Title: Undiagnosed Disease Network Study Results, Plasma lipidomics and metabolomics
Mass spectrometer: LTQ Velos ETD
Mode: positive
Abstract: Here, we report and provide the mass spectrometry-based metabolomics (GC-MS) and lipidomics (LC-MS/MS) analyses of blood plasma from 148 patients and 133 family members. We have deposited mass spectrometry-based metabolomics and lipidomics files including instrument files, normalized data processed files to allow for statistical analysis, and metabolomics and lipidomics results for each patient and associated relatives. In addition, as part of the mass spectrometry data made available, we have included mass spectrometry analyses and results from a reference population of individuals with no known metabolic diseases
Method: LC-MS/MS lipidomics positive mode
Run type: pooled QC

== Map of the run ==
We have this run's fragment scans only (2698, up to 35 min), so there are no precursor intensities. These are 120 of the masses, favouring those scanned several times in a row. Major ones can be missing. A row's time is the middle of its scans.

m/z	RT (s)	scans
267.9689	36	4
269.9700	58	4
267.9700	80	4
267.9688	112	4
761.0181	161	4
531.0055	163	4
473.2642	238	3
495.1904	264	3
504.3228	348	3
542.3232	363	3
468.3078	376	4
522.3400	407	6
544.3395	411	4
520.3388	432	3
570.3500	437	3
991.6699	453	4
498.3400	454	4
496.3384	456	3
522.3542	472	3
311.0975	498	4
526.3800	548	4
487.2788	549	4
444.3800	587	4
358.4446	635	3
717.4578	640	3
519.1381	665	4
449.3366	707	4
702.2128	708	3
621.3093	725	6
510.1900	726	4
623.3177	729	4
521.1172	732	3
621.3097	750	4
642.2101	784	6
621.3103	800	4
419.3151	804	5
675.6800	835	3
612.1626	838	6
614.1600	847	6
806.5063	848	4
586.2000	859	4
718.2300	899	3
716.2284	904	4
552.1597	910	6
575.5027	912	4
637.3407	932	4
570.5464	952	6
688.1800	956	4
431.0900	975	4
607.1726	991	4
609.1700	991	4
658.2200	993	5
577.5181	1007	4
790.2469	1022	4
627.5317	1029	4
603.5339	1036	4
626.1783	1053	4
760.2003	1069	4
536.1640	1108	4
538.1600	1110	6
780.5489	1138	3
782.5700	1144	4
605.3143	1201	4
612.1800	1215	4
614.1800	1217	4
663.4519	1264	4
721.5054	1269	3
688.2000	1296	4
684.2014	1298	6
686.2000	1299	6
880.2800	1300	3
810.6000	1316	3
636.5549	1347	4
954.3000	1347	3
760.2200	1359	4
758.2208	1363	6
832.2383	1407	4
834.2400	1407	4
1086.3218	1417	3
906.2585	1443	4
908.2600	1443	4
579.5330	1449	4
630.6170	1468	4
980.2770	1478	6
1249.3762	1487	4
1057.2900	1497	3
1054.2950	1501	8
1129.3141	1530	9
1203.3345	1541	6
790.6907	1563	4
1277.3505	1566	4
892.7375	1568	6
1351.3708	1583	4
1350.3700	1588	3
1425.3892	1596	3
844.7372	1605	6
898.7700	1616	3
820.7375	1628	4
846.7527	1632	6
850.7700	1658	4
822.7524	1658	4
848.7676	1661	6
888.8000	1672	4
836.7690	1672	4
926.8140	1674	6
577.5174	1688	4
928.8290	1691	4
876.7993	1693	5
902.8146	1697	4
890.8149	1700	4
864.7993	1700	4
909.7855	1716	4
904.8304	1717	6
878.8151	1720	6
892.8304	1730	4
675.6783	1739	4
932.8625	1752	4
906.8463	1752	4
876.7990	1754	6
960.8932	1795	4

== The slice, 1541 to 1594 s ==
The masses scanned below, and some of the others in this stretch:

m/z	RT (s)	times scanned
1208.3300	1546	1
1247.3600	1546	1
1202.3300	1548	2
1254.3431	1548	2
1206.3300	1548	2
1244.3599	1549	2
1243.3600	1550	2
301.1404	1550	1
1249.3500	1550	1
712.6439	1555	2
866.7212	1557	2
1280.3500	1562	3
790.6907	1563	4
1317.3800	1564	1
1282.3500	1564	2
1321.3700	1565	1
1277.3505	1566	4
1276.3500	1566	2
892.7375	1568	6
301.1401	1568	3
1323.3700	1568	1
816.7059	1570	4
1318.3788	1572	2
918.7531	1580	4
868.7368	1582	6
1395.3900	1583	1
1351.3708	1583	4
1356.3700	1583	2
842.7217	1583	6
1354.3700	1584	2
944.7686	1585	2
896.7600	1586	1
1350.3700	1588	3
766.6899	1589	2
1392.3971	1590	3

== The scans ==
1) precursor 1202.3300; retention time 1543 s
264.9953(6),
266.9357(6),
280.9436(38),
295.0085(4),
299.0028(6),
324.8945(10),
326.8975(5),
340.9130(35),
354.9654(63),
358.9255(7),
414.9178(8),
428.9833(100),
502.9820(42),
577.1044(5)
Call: Likely siloxane background ion. A better scan would help confirm this.

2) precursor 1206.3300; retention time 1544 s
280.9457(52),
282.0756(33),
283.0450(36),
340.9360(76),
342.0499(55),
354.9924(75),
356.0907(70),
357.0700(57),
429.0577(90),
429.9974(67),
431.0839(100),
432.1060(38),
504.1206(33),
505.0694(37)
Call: Likely siloxane background ion. A better scan would help confirm this.

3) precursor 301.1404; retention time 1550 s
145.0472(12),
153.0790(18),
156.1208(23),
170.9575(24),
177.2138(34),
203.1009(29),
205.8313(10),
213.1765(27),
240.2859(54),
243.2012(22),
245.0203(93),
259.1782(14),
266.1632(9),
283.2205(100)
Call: Ion formula probably C16H22NaO4+. A better scan would help confirm this.

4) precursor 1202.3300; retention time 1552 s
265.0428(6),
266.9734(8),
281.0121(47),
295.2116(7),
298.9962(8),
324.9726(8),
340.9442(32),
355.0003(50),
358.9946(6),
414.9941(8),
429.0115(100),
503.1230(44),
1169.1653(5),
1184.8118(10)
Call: Likely siloxane background ion. A better scan would help confirm this.

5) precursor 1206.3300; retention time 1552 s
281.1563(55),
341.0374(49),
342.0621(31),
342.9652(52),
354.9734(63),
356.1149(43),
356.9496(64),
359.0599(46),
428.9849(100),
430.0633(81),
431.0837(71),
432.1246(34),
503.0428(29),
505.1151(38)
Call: Likely siloxane background ion. A better scan would help confirm this.

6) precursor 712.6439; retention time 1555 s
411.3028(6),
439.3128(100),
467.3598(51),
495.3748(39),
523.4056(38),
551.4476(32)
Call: Composition C43H86NO6+; not identified further. A better scan would help confirm this. Much of the strong signal is not assigned to this ion.

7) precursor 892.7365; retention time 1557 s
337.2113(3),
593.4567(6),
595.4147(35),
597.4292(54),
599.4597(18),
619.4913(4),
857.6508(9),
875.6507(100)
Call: Ion formula probably C57H98NO6+. A better scan would help confirm this. Much of the strong signal is not assigned to this ion.

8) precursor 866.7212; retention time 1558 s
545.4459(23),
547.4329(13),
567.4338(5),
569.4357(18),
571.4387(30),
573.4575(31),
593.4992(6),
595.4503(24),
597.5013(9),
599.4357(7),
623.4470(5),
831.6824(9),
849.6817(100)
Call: Ion formula probably C55H96NO6+.

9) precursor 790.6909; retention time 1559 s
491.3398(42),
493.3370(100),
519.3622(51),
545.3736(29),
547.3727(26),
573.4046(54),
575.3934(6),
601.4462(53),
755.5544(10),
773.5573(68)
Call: Ion formula probably C49H92NO6+. A better scan would help confirm this. Much of the strong signal is not assigned to this ion.

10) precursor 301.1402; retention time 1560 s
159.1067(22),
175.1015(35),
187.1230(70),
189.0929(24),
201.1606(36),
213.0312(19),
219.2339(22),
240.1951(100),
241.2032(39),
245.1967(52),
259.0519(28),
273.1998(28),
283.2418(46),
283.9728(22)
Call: Ion formula probably C16H22NaO4+. A better scan would help confirm this. Much of the strong signal is not assigned to this ion.

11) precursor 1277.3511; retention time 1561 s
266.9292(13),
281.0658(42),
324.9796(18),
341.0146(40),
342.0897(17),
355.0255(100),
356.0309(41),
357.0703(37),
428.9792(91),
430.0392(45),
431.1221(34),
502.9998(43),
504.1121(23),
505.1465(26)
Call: Likely siloxane background ion. A better scan would help confirm this.

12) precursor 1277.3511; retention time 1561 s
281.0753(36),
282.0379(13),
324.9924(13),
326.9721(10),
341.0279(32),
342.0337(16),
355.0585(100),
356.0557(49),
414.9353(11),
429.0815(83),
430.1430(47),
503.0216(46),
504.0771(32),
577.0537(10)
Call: Likely siloxane background ion. A better scan would help confirm this.

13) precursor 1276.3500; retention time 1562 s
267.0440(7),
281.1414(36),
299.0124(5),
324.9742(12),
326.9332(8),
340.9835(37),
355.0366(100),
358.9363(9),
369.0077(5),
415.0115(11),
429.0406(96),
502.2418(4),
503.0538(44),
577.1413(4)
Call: Likely siloxane background ion. A better scan would help confirm this.

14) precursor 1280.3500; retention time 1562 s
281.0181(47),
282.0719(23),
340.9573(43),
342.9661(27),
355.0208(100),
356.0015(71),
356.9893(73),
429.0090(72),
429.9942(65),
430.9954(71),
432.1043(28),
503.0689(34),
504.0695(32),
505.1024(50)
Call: Likely siloxane background ion. A better scan would help confirm this.

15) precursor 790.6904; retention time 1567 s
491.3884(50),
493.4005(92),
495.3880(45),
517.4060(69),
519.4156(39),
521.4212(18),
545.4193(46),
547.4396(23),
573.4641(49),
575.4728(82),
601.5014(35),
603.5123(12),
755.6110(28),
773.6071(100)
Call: Composition C49H92NO6+; not identified further. A better scan would help confirm this. Much of the strong signal is not assigned to this ion.

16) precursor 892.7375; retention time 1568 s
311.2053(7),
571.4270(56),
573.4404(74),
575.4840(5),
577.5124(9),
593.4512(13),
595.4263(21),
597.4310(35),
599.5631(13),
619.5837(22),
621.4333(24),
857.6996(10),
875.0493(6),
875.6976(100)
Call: Ion formula probably C57H98NO6+.

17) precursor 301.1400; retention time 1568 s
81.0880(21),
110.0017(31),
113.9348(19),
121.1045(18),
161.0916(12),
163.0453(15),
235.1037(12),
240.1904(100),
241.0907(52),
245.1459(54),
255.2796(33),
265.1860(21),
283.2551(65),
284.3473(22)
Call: Ion formula probably C16H22NaO4+. A better scan would help confirm this.

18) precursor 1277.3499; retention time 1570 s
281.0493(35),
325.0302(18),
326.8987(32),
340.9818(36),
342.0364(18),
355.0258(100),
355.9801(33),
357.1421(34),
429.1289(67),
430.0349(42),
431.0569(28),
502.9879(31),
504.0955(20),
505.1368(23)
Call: Likely siloxane background ion. A better scan would help confirm this.

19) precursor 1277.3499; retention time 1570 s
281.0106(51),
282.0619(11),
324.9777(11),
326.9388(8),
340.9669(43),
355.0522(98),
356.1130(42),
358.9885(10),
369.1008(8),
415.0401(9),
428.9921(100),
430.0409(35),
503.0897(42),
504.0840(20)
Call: Likely siloxane background ion. A better scan would help confirm this.

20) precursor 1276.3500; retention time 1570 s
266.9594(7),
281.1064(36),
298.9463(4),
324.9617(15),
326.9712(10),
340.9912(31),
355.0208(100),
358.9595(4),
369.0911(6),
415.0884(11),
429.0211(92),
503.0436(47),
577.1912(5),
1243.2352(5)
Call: Likely siloxane background ion. A better scan would help confirm this.

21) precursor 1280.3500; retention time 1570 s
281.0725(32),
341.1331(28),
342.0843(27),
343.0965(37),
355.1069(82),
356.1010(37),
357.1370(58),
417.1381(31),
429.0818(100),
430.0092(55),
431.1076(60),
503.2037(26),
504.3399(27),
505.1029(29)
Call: Likely siloxane background ion. A better scan would help confirm this.

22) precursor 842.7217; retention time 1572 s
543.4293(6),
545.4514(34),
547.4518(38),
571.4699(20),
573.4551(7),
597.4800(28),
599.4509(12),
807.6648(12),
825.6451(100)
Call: Composition C53H96NO6+; not identified further. Much of the strong signal is not assigned to this ion.

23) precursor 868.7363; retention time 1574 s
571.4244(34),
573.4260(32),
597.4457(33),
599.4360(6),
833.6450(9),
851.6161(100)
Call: Composition C55H98NO6+; not identified further. A better scan would help confirm this. Much of the strong signal is not assigned to this ion.

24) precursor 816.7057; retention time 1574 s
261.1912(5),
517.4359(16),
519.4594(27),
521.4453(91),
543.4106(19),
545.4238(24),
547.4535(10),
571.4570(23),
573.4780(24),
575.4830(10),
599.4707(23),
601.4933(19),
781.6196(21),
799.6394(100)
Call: Composition C51H94NO6+; not identified further.

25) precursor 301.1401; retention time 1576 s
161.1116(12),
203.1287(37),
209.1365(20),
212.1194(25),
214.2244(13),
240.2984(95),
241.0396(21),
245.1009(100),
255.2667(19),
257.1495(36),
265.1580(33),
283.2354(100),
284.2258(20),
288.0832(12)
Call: Ion formula probably C16H22NaO4+. A better scan would help confirm this.

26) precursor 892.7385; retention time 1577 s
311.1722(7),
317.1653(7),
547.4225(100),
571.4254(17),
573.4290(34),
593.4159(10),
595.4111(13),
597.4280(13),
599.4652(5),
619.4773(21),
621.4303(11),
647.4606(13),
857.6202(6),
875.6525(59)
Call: Ion formula probably C57H98NO6+.

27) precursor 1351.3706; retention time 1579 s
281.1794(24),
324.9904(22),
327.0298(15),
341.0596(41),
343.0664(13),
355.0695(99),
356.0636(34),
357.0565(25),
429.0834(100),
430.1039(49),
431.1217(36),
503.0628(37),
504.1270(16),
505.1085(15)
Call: Likely siloxane background ion. A better scan would help confirm this.

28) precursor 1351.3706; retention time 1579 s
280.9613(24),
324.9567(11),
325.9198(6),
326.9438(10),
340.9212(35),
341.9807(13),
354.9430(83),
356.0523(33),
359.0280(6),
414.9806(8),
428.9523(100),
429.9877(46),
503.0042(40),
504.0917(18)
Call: Likely siloxane background ion. A better scan would help confirm this.

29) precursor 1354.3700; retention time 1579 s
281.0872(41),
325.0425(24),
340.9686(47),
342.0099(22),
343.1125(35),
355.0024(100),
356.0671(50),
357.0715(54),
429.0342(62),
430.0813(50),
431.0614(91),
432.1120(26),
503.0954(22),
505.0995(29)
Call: Likely siloxane background ion. A better scan would help confirm this.

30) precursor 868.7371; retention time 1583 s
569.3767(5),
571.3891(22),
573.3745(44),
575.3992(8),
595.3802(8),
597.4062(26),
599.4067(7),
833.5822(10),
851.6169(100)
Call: Ion formula probably C55H98NO6+. Much of the strong signal is not assigned to this ion.

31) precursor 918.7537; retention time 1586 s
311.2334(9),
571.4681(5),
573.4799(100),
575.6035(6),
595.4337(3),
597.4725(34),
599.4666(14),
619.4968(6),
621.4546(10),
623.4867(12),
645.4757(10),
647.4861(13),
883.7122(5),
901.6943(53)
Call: Composition C59H100NO6+; not identified further.

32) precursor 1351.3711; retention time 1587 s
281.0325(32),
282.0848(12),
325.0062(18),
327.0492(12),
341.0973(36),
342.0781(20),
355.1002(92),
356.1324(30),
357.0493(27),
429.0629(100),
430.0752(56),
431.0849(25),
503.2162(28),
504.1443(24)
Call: Likely siloxane background ion. A better scan would help confirm this.

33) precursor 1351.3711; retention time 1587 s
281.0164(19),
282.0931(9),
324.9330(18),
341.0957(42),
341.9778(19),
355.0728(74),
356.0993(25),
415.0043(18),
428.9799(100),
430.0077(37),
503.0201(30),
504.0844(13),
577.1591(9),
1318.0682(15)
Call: Likely siloxane background ion. A better scan would help confirm this.

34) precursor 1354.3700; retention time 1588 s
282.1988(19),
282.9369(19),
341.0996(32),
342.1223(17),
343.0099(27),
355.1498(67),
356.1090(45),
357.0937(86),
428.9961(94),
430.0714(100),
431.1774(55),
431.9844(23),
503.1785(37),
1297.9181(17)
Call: Likely siloxane background ion. A better scan would help confirm this.

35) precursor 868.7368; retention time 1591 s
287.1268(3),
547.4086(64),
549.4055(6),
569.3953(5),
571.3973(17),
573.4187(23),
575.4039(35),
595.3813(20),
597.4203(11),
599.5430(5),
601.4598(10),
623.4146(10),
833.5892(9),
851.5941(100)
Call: Ion formula probably C55H98NO6+. Much of the strong signal is not assigned to this ion.

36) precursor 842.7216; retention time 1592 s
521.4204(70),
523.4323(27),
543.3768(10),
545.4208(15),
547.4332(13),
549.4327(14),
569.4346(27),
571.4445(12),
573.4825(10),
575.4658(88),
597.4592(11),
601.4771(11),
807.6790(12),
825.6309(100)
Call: Ion formula probably C53H96NO6+.

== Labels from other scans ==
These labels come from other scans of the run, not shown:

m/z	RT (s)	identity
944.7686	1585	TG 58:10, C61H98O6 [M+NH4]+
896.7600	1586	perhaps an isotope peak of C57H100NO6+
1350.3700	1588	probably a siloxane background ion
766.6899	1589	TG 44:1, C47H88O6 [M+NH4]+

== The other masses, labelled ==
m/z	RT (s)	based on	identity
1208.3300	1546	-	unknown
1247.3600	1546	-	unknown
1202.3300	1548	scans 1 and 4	probably a siloxane background ion
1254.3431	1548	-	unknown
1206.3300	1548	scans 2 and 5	probably a siloxane background ion
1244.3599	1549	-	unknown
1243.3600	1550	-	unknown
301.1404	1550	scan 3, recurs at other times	tentatively C16H22NaO4+ (perhaps background, or a peak's tail)
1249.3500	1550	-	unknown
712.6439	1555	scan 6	probably C43H86NO6+ (the spectrum may be mixed)
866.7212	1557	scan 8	tentatively C55H96NO6+
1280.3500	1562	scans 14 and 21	probably a siloxane background ion
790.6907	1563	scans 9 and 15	tentatively C49H92NO6+ (the spectrum may be mixed)
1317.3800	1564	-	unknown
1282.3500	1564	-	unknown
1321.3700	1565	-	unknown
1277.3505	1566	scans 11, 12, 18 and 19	probably a siloxane background ion
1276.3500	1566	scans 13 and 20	probably a siloxane background ion
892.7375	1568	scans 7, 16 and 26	tentatively C57H98NO6+ (the spectrum may be mixed)
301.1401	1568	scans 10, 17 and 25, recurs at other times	tentatively C16H22NaO4+ (the spectrum may be mixed) (perhaps background, or a peak's tail)
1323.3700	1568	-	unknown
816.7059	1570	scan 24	probably C51H94NO6+
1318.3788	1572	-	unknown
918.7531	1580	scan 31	probably C59H100NO6+
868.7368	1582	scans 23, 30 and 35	probably C55H98NO6+ (the spectrum may be mixed)
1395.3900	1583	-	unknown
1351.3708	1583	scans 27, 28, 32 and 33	probably a siloxane background ion
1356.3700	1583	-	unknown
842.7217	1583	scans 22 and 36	probably C53H96NO6+ (the spectrum may be mixed)
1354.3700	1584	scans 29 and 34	probably a siloxane background ion
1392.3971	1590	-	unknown